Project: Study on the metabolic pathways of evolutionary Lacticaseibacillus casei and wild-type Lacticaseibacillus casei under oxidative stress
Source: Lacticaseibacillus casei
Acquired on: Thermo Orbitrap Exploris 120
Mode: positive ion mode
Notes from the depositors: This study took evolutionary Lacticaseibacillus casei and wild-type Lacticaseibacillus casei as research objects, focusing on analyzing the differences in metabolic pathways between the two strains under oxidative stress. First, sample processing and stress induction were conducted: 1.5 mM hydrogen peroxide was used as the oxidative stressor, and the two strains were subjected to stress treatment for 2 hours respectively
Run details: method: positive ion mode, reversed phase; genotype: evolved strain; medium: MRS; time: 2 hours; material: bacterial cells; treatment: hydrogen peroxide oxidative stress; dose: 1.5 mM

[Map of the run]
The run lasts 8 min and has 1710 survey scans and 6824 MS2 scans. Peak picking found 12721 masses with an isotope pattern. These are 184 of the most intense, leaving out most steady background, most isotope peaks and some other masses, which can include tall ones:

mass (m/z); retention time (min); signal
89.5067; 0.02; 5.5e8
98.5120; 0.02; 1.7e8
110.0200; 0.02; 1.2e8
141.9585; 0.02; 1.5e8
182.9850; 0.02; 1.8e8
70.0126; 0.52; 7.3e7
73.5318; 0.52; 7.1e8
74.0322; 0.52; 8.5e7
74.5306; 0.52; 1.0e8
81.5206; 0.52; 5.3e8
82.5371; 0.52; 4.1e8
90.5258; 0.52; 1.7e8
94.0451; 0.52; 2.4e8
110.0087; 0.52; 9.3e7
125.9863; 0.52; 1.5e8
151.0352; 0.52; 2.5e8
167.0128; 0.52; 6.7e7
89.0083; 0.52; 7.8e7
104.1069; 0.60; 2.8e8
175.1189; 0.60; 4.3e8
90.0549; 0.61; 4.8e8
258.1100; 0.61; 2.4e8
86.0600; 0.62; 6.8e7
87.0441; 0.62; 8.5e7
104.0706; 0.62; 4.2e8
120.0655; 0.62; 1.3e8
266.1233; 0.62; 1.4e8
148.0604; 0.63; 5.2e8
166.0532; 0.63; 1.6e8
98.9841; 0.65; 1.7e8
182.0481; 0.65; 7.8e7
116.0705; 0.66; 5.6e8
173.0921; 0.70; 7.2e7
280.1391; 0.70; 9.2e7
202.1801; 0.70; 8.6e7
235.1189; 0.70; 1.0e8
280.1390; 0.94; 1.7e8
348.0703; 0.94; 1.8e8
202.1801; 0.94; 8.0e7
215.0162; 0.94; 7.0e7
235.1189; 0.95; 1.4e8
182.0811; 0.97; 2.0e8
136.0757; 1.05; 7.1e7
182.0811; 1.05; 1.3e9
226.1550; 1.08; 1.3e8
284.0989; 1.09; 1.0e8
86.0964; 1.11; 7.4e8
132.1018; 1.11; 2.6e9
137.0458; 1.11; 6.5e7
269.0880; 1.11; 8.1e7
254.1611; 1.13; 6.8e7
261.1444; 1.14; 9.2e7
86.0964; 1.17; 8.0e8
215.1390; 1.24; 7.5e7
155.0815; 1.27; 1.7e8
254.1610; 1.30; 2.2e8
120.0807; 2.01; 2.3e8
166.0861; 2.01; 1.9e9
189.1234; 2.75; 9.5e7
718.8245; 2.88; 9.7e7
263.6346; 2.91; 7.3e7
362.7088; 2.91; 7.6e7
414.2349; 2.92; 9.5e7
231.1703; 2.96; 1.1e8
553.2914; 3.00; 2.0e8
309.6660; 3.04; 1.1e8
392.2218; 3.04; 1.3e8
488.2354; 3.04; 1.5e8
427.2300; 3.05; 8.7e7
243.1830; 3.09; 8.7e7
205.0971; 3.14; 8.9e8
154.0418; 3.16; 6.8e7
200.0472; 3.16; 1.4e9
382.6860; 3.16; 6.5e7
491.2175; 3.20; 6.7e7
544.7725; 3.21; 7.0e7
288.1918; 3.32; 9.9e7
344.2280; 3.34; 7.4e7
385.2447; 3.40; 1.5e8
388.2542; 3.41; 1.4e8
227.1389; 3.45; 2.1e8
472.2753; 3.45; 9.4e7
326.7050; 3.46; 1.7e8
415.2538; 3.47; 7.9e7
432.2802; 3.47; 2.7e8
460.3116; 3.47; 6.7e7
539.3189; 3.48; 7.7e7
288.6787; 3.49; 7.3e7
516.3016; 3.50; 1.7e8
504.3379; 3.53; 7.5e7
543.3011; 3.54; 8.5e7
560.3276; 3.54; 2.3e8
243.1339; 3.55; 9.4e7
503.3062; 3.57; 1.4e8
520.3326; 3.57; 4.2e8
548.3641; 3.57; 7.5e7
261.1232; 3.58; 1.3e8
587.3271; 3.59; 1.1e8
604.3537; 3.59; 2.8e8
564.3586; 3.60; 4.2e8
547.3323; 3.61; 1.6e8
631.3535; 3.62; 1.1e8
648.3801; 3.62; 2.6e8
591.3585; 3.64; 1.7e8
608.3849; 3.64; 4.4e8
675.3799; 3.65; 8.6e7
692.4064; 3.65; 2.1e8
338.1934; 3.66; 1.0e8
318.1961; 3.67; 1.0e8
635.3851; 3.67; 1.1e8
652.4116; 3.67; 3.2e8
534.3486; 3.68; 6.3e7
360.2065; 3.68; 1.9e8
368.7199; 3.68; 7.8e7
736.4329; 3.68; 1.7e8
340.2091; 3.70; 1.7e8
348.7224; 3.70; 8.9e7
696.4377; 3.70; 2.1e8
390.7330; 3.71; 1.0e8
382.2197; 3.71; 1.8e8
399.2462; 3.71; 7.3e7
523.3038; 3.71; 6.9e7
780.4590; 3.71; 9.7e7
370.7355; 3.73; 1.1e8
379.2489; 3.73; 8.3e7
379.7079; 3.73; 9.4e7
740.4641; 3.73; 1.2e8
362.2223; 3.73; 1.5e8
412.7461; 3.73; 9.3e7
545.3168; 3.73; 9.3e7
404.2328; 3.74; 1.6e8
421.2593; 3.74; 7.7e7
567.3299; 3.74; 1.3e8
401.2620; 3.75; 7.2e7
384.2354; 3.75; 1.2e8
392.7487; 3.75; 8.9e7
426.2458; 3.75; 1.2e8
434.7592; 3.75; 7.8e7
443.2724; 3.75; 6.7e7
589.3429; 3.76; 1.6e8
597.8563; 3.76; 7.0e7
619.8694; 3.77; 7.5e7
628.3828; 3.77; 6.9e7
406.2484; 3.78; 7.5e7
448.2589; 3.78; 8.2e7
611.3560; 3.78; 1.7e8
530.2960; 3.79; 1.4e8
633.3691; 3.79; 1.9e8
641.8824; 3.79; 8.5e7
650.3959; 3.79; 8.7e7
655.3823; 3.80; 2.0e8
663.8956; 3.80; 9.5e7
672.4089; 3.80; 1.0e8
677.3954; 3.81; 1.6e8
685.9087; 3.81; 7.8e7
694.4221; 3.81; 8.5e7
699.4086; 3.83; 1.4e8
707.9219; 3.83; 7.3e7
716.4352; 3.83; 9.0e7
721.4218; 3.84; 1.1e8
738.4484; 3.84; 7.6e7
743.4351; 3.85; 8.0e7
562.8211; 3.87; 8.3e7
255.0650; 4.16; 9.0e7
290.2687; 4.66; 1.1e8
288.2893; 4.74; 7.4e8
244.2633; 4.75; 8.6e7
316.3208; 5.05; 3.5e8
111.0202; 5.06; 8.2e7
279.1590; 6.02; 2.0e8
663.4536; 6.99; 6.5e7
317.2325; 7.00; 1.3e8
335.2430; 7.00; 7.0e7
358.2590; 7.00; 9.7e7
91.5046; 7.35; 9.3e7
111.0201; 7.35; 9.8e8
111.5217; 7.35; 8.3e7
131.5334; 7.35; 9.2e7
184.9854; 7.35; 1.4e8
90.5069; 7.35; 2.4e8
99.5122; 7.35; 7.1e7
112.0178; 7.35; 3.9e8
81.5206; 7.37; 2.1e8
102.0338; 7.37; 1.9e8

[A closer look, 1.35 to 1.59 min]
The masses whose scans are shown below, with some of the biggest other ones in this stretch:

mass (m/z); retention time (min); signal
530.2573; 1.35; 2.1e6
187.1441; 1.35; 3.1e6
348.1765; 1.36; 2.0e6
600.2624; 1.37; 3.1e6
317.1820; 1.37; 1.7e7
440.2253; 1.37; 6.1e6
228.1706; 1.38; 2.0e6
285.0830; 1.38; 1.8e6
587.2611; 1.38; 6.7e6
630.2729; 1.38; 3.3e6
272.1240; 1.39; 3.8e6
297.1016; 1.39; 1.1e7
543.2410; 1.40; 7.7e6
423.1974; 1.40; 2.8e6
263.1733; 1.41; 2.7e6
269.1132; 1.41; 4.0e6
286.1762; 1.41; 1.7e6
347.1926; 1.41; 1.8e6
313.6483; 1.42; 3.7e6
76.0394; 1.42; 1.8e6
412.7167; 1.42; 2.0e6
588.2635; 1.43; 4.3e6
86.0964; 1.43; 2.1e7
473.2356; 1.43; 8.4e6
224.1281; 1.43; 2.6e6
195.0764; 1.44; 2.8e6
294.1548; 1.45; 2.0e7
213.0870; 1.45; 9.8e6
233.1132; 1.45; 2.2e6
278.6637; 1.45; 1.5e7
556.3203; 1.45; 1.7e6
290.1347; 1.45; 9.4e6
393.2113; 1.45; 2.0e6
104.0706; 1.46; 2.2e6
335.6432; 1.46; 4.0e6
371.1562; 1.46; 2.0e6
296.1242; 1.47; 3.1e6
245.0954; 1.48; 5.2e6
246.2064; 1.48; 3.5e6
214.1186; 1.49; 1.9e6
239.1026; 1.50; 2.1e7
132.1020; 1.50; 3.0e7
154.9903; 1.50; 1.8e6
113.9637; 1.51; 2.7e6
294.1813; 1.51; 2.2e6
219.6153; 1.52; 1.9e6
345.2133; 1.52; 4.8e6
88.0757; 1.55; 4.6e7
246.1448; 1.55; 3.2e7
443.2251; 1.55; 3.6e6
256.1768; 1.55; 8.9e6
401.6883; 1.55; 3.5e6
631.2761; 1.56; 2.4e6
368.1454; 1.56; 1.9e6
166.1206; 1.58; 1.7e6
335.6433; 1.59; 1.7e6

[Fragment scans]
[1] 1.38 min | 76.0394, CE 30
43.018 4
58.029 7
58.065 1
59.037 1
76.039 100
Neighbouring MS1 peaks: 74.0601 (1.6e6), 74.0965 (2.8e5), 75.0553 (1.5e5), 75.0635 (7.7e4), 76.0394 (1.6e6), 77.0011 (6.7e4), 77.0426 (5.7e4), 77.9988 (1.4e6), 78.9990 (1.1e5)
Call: Tentatively Acetohydroxamic acid, CC(=O)NO (C2H5NO2, [M+H]+). Estimated probability 0.54. Likely class: Carboxylic acids and derivatives.
Peak assignments:
  76.039 = precursor
  58.029 = C2H4NO+ (H2O lost)
Possible structures for C2H5NO2 [M+H]+ (probability):
  Acetohydroxamic acid, CC(=O)NO (0.54)
  Glycine, NCC(=O)O (0.06)
  none of these (0.40)

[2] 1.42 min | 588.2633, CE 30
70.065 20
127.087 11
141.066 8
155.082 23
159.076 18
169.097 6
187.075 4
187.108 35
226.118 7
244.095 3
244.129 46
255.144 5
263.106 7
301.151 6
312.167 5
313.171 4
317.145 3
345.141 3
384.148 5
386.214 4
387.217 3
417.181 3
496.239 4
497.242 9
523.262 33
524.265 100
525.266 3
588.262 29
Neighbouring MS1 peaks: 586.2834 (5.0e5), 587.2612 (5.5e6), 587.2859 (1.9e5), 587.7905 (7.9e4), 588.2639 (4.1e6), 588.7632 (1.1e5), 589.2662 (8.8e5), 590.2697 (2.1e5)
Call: Fragments with one fitting formula: 169.097 C8H13N2O2+, 159.076 C6H11N2O3+, 155.082 C7H11N2O2+, 141.066 C6H9N2O2+, 127.087 C6H11N2O+, 70.065 C4H8N+.

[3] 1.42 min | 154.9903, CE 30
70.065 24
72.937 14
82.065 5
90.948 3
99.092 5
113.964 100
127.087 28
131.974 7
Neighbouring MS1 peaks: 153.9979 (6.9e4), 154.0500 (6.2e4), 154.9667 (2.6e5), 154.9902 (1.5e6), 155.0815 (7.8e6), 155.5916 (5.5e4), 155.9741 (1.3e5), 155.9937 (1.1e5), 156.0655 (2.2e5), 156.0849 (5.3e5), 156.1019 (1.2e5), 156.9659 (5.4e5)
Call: Probably not a sample metabolite as such: iron adduct ion, FeC4H7N2O+. Estimated probability 0.95. The spectrum may be mixed.

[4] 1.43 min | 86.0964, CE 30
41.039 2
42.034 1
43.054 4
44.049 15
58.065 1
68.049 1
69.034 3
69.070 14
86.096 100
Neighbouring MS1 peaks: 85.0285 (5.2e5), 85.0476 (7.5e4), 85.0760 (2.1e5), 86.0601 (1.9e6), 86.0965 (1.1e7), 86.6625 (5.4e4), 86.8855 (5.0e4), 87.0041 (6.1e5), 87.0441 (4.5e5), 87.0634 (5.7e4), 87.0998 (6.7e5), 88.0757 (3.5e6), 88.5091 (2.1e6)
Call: Composition C5H12N+; not identified further. Estimated probability 1.00.
Peak assignments:
  86.096 = precursor
  69.070 = C5H9+ (NH3 lost)
  58.065 = C3H8N+ (C2H4 lost)
  44.049 = C2H6N+ (C3H6 lost)
  43.054 = C3H7+ (C2H5N lost)
  42.034 = C2H4N+ (C3H8 lost)
  41.039 = C3H5+ (C2H7N lost)

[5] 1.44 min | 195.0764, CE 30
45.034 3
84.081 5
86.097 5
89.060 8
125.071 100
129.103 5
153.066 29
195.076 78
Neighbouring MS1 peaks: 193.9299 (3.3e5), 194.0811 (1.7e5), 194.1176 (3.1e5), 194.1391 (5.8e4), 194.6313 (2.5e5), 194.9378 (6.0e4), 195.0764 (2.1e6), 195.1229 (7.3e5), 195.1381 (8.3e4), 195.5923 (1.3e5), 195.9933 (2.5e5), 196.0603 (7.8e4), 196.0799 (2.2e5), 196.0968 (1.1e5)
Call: Composition C9H11N2O3+; not identified further. Estimated probability 1.00.
Peak assignments:
  195.076 = precursor
  153.066 = C7H9N2O2+ (C2H2O lost)
  125.071 = C6H9N2O+ (C3H2O2 lost)

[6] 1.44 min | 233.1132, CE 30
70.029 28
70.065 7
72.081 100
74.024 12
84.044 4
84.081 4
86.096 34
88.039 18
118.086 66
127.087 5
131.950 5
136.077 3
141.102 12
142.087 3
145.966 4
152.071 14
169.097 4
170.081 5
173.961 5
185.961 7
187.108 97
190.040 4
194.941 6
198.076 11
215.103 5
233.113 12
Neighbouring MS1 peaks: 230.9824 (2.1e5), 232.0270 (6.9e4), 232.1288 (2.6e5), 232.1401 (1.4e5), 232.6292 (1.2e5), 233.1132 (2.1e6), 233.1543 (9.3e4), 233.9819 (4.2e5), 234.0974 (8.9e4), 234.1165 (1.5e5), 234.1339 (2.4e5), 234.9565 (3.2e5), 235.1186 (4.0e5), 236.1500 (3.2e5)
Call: C9H17N2O5+; most likely C9H16N2O5 as [M+H]+. No structure assigned. Estimated probability 0.96.
Peak assignments:
  233.113 = precursor
  215.103 = C9H15N2O4+ (H2O lost)
  198.076 = C9H12NO4+ (H2O + NH3 lost)
  187.108 = C8H15N2O3+ (CH2O2 lost)
  170.081 = C8H12NO3+ (CH5NO2 lost)
  152.071 = C8H10NO2+
  141.102 = C7H13N2O+ (C2H4O4 lost)
  127.087 = C6H11N2O+ (C3H6O4 lost)
  118.086 = C5H12NO2+ (C4H5NO3 lost)
  88.039 = C3H6NO2+ (C6H11NO3 lost)
  86.096 = C5H12N+ (C4H5NO5 lost)
  84.044 = C4H6NO+ (C5H11NO4 lost)
  74.024 = C2H4NO2+ (C7H13NO3 lost)
  72.081 = C4H10N+ (C5H7NO5 lost)
  70.065 = C4H8N+ (C5H9NO5 lost)
  70.029 = C3H4NO+ (C6H13NO4 lost)
Possible structures for C9H16N2O5 [M+H]+ (probability):
  CC(C)C(NC(=O)CC(N)C(=O)O)C(=O)O (0.46)
  Aspartyl-Valine, CC(C)C(NC(=O)C(N)CC(=O)O)C(=O)O (0.17)
  none of these (0.37)

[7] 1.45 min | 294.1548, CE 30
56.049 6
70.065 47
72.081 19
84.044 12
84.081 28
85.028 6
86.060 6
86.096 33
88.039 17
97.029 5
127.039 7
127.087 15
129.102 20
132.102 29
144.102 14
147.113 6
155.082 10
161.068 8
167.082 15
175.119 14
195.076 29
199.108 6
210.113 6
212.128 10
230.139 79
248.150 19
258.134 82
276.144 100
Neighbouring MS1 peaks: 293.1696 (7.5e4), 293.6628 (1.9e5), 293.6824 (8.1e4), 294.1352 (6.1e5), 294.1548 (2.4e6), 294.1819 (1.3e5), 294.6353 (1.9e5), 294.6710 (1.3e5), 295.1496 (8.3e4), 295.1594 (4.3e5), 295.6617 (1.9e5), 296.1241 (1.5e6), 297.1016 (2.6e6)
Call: C12H24NO7+; most likely C12H23NO7 as [M+H]+. No structure assigned. Estimated probability 0.99. Likely class: Carboxylic acids and derivatives.
Peak assignments:
  276.144 = C12H22NO6+ (H2O lost)
  258.134 = C12H20NO5+ (2 H2O lost)
  248.150 = C11H22NO5+ (CH2O2 lost)
  230.139 = C11H20NO4+ (CH2O2 + H2O lost)
  212.128 = C11H18NO3+
  210.113 = C11H16NO3+
  144.102 = C7H14NO2+ (C5H10O5 lost)
  132.102 = C6H14NO2+ (C6H10O5 lost)
  127.039 = C6H7O3+
  97.029 = C5H5O2+
  88.039 = C3H6NO2+
  86.096 = C5H12N+
  86.060 = C4H8NO+
  85.028 = C4H5O2+
  84.081 = C5H10N+
  84.044 = C4H6NO+
  72.081 = C4H10N+
  70.065 = C4H8N+
  56.049 = C3H6N+

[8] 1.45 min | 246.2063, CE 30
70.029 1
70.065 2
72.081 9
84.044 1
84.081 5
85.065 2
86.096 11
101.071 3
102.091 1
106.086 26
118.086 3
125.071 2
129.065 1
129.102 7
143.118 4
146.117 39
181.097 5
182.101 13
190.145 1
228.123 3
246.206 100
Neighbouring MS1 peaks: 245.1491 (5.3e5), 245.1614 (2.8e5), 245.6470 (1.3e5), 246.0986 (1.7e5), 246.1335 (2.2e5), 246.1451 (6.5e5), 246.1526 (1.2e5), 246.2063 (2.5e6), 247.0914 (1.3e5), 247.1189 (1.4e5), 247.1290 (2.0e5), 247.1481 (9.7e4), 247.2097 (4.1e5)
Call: Composition C13H28NO3+; not identified further. Estimated probability 0.99.
Peak assignments:
  246.206 = precursor
  146.117 = C7H16NO2+ (C6H12O lost)
  118.086 = C5H12NO2+ (C8H16O lost)
  106.086 = C4H12NO2+ (C9H16O lost)
  86.096 = C5H12N+ (C8H16O3 lost)
  85.065 = C5H9O+ (C8H19NO2 lost)
  84.081 = C5H10N+ (C8H18O3 lost)
  72.081 = C4H10N+ (C9H18O3 lost)
  70.065 = C4H8N+ (C9H20O3 lost)

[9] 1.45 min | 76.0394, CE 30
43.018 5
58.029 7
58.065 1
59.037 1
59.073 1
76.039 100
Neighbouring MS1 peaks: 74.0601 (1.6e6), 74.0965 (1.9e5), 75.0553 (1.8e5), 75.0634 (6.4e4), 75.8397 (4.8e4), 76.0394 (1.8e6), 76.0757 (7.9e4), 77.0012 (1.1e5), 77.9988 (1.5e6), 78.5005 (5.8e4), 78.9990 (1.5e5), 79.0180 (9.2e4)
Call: Tentatively Acetohydroxamic acid, CC(=O)NO (C2H5NO2, [M+H]+). Estimated probability 0.54. Likely class: Carboxylic acids and derivatives.
Peak assignments:
  76.039 = precursor
  58.029 = C2H4NO+ (H2O lost)
Possible structures for C2H5NO2 [M+H]+ (probability):
  Acetohydroxamic acid, CC(=O)NO (0.54)
  Glycine, NCC(=O)O (0.06)
  none of these (0.40)

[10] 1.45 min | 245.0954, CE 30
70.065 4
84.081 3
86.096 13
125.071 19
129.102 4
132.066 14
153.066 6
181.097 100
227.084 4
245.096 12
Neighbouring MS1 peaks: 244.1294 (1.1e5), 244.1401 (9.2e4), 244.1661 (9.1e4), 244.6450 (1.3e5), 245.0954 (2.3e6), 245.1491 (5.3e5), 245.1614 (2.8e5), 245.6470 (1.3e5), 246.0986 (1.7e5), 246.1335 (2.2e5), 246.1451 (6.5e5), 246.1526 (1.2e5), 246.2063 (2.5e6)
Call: Tentatively Cyclo(L-Pro-OMet), C[S+]([O-])CCC1NC(=O)C2CCCN2C1=O or a related isomer (C10H16N2O3S, [M+H]+). Estimated probability 0.62. Likely class: Carboxylic acids and derivatives.
Peak assignments:
  245.096 = precursor
  227.084 = C10H15N2O2S+ (H2O lost)
  181.097 = C9H13N2O2+ (CH4OS lost)
  153.066 = C7H9N2O2+ (C3H8OS lost)
  132.066 = C5H10NO3+ (C5H7NS lost)
  125.071 = C6H9N2O+ (C4H8O2S lost)
  86.096 = C5H12N+ (C5H5NO3S lost)
  70.065 = C4H8N+ (C6H9NO3S lost)

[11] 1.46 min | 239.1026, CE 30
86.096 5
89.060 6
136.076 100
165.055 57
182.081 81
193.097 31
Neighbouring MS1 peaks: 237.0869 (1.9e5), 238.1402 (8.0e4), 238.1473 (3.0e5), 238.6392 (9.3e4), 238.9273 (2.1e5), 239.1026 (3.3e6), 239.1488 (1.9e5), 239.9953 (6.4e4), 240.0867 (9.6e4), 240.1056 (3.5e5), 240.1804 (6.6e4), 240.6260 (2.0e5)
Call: C11H14N2O4, seen as [M+H]+. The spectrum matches Gly-Tyr, NCC(O)=NC(Cc1ccc(O)cc1)C(=O)O (MSI level 2). Belongs to Organic acids and derivatives > Carboxylic acids and derivatives.
Peak assignments:
  193.097 = C10H13N2O2+ (CH2O2 lost)
  182.081 = C9H12NO3+ (C2H3NO lost)
  165.055 = C9H9O3+ (C2H6N2O lost)
  136.076 = C8H10NO+ tyrosine immonium

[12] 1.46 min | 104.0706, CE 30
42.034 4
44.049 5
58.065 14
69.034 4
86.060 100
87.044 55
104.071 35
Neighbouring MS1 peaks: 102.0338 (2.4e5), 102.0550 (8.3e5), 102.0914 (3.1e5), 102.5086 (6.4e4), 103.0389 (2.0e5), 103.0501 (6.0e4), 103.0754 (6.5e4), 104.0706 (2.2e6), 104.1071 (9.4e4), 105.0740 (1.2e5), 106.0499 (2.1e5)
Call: C4H10NO2+; most likely C4H9NO2 as [M+H]+. No structure assigned. This scan alone may not settle the call. Estimated probability 0.92.
Peak assignments:
  104.071 = precursor
  87.044 = C4H7O2+ (NH3 lost)
  86.060 = C4H8NO+ (H2O lost)
  69.034 = C4H5O+ (H2O + NH3 lost)
  58.065 = C3H8N+ (CH2O2 lost)
  44.049 = C2H6N+ (C2H4O2 lost)
Possible structures for C4H9NO2 [M+H]+ (probability):
  gamma-Aminobutyric acid, NCCCC(=O)O (0.35)
  none of these (0.65)

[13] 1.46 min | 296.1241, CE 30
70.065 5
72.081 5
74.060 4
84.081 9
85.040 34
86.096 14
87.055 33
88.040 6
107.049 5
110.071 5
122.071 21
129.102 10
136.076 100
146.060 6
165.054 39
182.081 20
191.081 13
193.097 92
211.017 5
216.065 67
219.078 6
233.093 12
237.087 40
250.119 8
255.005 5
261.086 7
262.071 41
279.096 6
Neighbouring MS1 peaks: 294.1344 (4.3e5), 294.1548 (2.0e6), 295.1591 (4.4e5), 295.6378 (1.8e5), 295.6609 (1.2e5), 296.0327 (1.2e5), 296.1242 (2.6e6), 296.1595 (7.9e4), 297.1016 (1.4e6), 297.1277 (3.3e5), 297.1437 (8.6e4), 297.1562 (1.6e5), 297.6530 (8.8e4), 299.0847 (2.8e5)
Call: Likely Asparaginyl-Tyrosine, NC(=O)CC(N)C(=O)NC(Cc1ccc(O)cc1)C(=O)O or a close isomer (C13H17N3O5, [M+H]+). Estimated probability 0.73. Likely class: Carboxylic acids and derivatives.
Peak assignments:
  279.096 = C13H15N2O5+ (NH3 lost)
  261.086 = C13H13N2O4+ (H2O + NH3 lost)
  250.119 = C12H16N3O3+ (CH2O2 lost)
  237.087 = C11H13N2O4+ (C2H5NO lost)
  216.065 = C12H10NO3+
  193.097 = C10H13N2O2+ (C3H5NO3 lost)
  191.081 = C10H11N2O2+ (C3H7NO3 lost)
  182.081 = C9H12NO3+ (C4H6N2O2 lost)
  165.054 = C9H9O3+ (C4H9N3O2 lost)
  146.060 = C9H8NO+ (C4H10N2O4 lost)
  136.076 = C8H10NO+ (C5H8N2O4 lost)
  129.102 = C6H13N2O+ (C7H5NO4 lost)
  122.071 = C6H8N3+ (C7H10O5 lost)
  110.071 = C5H8N3+ (C8H10O5 lost)
  107.049 = C7H7O+ (C6H11N3O4 lost)
  88.040 = C3H6NO2+
  87.055 = C3H7N2O+
  86.096 = C5H12N+
  85.040 = C3H5N2O+
  84.081 = C5H10N+
  74.060 = C3H8NO+
  72.081 = C4H10N+
  70.065 = C4H8N+

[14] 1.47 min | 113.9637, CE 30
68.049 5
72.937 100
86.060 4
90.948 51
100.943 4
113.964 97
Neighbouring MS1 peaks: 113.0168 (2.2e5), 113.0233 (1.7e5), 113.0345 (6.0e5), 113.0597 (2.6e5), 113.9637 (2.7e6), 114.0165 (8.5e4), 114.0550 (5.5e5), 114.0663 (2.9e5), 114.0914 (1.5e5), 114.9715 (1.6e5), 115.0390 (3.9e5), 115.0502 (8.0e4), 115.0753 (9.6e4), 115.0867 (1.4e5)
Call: Probably not a sample metabolite as such: iron adduct ion, FeC2H4NO+. Estimated probability 0.97.

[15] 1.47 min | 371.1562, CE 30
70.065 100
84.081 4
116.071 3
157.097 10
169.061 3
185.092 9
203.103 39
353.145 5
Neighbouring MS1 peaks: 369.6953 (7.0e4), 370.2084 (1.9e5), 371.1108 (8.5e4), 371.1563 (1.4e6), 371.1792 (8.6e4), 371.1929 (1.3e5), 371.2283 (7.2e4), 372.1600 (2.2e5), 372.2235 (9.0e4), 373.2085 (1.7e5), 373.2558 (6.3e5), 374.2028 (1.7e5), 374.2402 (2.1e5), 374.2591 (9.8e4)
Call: C15H23N4O7+; most likely C15H22N4O7 as [M+H]+. No structure assigned. Estimated probability 0.94. Likely class: Polypeptides.
Peak assignments:
  353.145 = C15H21N4O6+ (H2O lost)
  203.103 = C8H15N2O4+ (C7H8N2O3 lost)
  185.092 = C8H13N2O3+ (C7H10N2O4 lost)
  157.097 = C7H13N2O2+
  84.081 = C5H10N+
  70.065 = C4H8N+
Possible structures (probability):
  O=C1CCC(C(=O)NCC(=O)N2CCCC2C(=O)NC(CO)C(=O)O)N1 as [M+H]+ (in silico) (0.17)
  NC(CCC(=O)O)C(=O)NCC(=O)N1CCCC1C(=O)NC(CO)C(=O)O as [M+H-H2O]+ (in silico) (0.03)
  none of these (0.80)

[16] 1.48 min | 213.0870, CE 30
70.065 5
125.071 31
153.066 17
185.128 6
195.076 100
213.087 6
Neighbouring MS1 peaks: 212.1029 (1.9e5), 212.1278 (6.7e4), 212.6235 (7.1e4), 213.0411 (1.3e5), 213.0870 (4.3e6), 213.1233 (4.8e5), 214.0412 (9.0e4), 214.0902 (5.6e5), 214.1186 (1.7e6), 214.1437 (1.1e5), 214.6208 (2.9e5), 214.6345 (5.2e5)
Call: Tentatively O=C(O)CC1NC(=O)C2CCCN2C1=O or a related isomer (C9H12N2O4, [M+H]+). Estimated probability 0.57. Likely class: Carboxylic acids and derivatives.
Peak assignments:
  213.087 = precursor
  195.076 = C9H11N2O3+ (H2O lost)
  153.066 = C7H9N2O2+ (C2H4O2 lost)
  125.071 = C6H9N2O+ (C3H4O3 lost)
  70.065 = C4H8N+ (C5H5NO4 lost)

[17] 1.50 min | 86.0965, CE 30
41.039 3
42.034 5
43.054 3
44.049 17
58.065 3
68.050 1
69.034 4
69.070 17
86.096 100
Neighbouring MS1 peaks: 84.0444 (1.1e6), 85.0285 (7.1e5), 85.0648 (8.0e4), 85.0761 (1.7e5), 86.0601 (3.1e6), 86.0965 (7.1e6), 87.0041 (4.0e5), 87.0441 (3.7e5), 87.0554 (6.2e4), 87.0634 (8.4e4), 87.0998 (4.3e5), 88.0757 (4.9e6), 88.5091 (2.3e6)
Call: Composition C5H12N+; not identified further. Estimated probability 1.00.
Peak assignments:
  86.096 = precursor
  69.070 = C5H9+ (NH3 lost)
  58.065 = C3H8N+ (C2H4 lost)
  44.049 = C2H6N+ (C3H6 lost)
  43.054 = C3H7+ (C2H5N lost)
  42.034 = C2H4N+ (C3H8 lost)
  41.039 = C3H5+ (C2H7N lost)

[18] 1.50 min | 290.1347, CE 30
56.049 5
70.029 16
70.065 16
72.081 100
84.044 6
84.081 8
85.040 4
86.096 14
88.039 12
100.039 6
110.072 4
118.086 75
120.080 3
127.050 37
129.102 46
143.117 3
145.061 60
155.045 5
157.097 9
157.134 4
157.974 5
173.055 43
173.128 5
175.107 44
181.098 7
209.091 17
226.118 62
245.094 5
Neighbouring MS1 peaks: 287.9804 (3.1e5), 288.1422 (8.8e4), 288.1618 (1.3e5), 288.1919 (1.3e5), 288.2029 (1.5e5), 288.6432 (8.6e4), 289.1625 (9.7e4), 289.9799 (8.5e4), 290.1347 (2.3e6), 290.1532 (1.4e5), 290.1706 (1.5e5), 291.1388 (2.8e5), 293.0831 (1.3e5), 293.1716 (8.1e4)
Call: C11H20N3O6+; most likely C11H19N3O6 as [M+H]+. No structure assigned. Estimated probability 0.98. Likely class: Polypeptides.
Peak assignments:
  226.118 = C10H16N3O3+ (CH2O2 + H2O lost)
  209.091 = C10H13N2O3+
  181.098 = C9H13N2O2+ (C2H7NO4 lost)
  175.107 = C7H15N2O3+ (C4H5NO3 lost)
  173.128 = C8H17N2O2+ (C3H3NO4 lost)
  173.055 = C6H9N2O4+ (C5H11NO2 lost)
  157.134 = C8H17N2O+ (C3H3NO5 lost)
  157.097 = C7H13N2O2+ (C4H7NO4 lost)
  155.045 = C6H7N2O3+ (C5H13NO3 lost)
  145.061 = C5H9N2O3+ (C6H11NO3 lost)
  129.102 = C6H13N2O+ (C5H7NO5 lost)
  127.050 = C5H7N2O2+ (C6H13NO4 lost)
  118.086 = C5H12NO2+ (C6H8N2O4 lost)
  110.072 = C5H8N3+ (C6H12O6 lost)
  100.039 = C4H6NO2+ (C7H14N2O4 lost)
  88.039 = C3H6NO2+
  86.096 = C5H12N+
  84.081 = C5H10N+
  84.044 = C4H6NO+
  72.081 = C4H10N+
  70.065 = C4H8N+
  70.029 = C3H4NO+
  56.049 = C3H6N+
Possible structures for C11H19N3O6 [M+H]+ (probability):
  Asp-Gly-Val, CC(C)C(NC(=O)CNC(=O)C(N)CC(=O)O)C(=O)O (0.43)
  none of these (0.57)

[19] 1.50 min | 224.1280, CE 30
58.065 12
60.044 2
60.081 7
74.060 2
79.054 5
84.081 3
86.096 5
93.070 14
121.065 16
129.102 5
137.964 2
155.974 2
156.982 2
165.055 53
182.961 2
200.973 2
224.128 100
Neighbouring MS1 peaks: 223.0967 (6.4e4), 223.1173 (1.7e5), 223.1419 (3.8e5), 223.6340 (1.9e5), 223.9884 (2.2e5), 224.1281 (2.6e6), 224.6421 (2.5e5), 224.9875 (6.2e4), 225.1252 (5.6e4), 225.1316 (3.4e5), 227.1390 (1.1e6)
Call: Composition C12H18NO3+; not identified further. Estimated probability 1.00.
Peak assignments:
  224.128 = precursor
  165.055 = C9H9O3+ (C3H9N lost)
  121.065 = C8H9O+ (C4H9NO2 lost)
  93.070 = C7H9+ (C5H9NO3 lost)
  86.096 = C5H12N+ (C7H6O3 lost)
  84.081 = C5H10N+ (C7H8O3 lost)
  79.054 = C6H7+ (C6H11NO3 lost)
  74.060 = C3H8NO+ (C9H10O2 lost)
  60.081 = C3H10N+ (C9H8O3 lost)
  60.044 = C2H6NO+ (C10H12O2 lost)
  58.065 = C3H8N+ (C9H10O3 lost)

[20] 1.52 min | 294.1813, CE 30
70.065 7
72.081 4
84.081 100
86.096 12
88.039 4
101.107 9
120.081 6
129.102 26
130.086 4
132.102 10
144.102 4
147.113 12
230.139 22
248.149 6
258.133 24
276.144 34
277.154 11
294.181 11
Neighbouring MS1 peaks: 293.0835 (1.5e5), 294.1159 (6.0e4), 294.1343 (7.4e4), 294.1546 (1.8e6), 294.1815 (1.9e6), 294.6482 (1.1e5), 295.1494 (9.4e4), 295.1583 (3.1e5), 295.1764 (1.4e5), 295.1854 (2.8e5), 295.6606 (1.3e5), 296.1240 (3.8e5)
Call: Tentatively Lysylphenylalanine, NCCCCC(N)C(=O)NC(Cc1ccccc1)C(=O)O or a related isomer (C15H23N3O3, [M+H]+). Estimated probability 0.52. Likely class: Carboxylic acids and derivatives. The spectrum may be mixed.
Peak assignments:
  294.181 = precursor
  277.154 = C15H21N2O3+ (NH3 lost)
  147.113 = C6H15N2O2+ (C9H9NO lost)
  132.102 = C6H14NO2+ (C9H10N2O lost)
  129.102 = C6H13N2O+ (C9H11NO2 lost)
  120.081 = C8H10N+ (C7H14N2O3 lost)
  101.107 = C5H13N2+ (C10H11NO3 lost)
  86.096 = C5H12N+
  84.081 = C5H10N+
  72.081 = C4H10N+
  70.065 = C4H8N+

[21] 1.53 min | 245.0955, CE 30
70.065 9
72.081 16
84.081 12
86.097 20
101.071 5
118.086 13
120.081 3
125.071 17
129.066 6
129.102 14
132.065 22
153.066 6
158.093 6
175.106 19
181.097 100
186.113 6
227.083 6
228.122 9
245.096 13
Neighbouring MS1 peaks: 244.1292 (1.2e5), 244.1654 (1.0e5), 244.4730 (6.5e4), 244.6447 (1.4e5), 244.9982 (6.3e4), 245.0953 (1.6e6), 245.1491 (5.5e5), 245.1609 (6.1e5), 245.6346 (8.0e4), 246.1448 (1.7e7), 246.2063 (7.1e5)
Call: C10H17N2O3S+; most likely C10H16N2O3S as [M+H]+. No structure assigned. Estimated probability 0.94. Likely class: Carboxylic acids and derivatives.
Peak assignments:
  245.096 = precursor
  186.113 = C9H16NO3+ (CHNS lost)
  181.097 = C9H13N2O2+ (CH4OS lost)
  153.066 = C7H9N2O2+ (C3H8OS lost)
  132.065 = C5H10NO3+ (C5H7NS lost)
  129.102 = C6H13N2O+ (C4H4O2S lost)
  129.066 = C5H9N2O2+ (C5H8OS lost)
  125.071 = C6H9N2O+ (C4H8O2S lost)
  118.086 = C5H12NO2+ (C5H5NOS lost)
  101.071 = C4H9N2O+ (C6H8O2S lost)
  86.097 = C5H12N+ (C5H5NO3S lost)
  84.081 = C5H10N+ (C5H7NO3S lost)
  72.081 = C4H10N+ (C6H7NO3S lost)
  70.065 = C4H8N+ (C6H9NO3S lost)
Possible structures for C10H16N2O3S [M+H]+ (probability):
  Cyclo(L-Pro-OMet), C[S+]([O-])CCC1NC(=O)C2CCCN2C1=O (0.24)
  none of these (0.76)

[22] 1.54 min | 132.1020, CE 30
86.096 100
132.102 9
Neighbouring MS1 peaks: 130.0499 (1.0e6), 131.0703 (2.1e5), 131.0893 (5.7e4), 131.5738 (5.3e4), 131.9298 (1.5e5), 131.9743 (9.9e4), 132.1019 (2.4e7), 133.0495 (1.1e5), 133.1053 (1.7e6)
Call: Composition C6H14NO2+; not identified further. Estimated probability 1.00. Likely class: Carboxylic acids and derivatives. Possibly formed in the source.
Peak assignments:
  132.102 = precursor
  86.096 = C5H12N+ (CH2O2 lost)

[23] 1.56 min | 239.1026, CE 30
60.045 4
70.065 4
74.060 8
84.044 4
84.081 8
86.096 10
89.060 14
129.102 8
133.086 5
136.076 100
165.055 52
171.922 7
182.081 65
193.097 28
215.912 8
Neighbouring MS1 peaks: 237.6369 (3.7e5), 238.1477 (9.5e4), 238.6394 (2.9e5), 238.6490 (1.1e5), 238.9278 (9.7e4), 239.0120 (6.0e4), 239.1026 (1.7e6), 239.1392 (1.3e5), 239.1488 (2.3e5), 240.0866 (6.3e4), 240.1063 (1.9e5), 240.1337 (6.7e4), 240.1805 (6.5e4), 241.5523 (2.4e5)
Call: Level 3: C11H14N2O4 | [M+H]+ | Gly-Tyr or isomer | NCC(O)=NC(Cc1ccc(O)cc1)C(=O)O. Belongs to Carboxylic acids and derivatives.
Peak assignments:
  193.097 = C10H13N2O2+ (CH2O2 lost)
  182.081 = C9H12NO3+ (C2H3NO lost)
  165.055 = C9H9O3+ (C2H6N2O lost)
  136.076 = C8H10NO+ (C3H5NO3 lost)

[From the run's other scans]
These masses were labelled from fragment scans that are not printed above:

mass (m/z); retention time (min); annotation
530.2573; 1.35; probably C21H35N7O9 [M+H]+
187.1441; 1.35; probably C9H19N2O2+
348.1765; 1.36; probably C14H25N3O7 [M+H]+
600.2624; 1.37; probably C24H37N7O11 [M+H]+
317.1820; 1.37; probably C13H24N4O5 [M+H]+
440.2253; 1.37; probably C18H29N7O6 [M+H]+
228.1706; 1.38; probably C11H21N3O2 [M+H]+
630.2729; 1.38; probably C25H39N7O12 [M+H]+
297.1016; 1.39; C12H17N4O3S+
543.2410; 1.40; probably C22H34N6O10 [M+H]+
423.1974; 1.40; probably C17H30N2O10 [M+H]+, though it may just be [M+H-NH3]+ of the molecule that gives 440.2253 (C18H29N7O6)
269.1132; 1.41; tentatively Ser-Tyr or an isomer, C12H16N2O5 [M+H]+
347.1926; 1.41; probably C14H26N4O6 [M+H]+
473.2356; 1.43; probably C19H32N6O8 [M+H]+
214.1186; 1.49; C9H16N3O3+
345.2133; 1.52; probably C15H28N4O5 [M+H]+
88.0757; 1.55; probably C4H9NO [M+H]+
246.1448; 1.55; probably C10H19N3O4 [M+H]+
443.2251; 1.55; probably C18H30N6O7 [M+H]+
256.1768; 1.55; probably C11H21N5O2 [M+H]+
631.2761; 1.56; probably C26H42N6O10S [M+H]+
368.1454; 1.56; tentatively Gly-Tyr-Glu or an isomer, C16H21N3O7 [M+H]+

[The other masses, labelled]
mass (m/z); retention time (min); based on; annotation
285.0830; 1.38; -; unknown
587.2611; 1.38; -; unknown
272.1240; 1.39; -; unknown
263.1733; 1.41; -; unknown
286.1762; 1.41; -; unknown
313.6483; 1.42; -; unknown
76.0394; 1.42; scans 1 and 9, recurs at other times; tentatively Acetohydroxamic acid, C2H5NO2 [M+H]+ (perhaps background, or a peak's tail)
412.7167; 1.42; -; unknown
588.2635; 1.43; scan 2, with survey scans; probably an isotope peak of 587.2611
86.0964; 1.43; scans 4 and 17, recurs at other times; C5H12N+ (perhaps background, or a peak's tail)
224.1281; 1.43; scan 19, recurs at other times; C12H18NO3+ (perhaps background, or a peak's tail)
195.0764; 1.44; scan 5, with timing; probably [M+H-H2O]+ of the molecule that gives 213.0870 (tentatively O=C(O)CC1NC(=O)C2CCCN2C1=O or an isomer)
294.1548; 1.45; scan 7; probably C12H23NO7 [M+H]+
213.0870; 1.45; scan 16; tentatively O=C(O)CC1NC(=O)C2CCCN2C1=O or an isomer, C9H12N2O4 [M+H]+
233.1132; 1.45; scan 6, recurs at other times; probably C9H16N2O5 [M+H]+ (perhaps background, or a peak's tail)
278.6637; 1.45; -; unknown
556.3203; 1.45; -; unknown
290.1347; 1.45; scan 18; probably C11H19N3O6 [M+H]+
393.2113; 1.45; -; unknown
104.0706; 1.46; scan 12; probably C4H9NO2 [M+H]+
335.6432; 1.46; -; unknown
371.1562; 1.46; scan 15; probably C15H22N4O7 [M+H]+
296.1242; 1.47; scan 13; likely Asparaginyl-Tyrosine or an isomer, C13H17N3O5 [M+H]+
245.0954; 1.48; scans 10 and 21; tentatively Cyclo(L-Pro-OMet) or an isomer, C10H16N2O3S [M+H]+
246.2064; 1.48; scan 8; C13H28NO3+
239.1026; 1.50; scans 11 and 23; putatively Gly-Tyr, C11H14N2O4 [M+H]+
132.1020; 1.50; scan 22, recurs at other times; C6H14NO2+ (perhaps background, or a peak's tail)
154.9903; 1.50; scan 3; probably an iron adduct ion
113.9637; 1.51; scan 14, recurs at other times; probably an iron adduct ion (perhaps background, or a peak's tail)
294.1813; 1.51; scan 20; tentatively Lysylphenylalanine or an isomer, C15H23N3O3 [M+H]+ (the spectrum may be mixed)
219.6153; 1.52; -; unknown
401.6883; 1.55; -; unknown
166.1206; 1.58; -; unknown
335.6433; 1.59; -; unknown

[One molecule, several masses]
- At 1.45 min, 2 masses probably come from one molecule, tentatively O=C(O)CC1NC(=O)C2CCCN2C1=O or an isomer (C9H12N2O4): 213.0870 [M+H]+ and 195.0764 [M+H-H2O]+.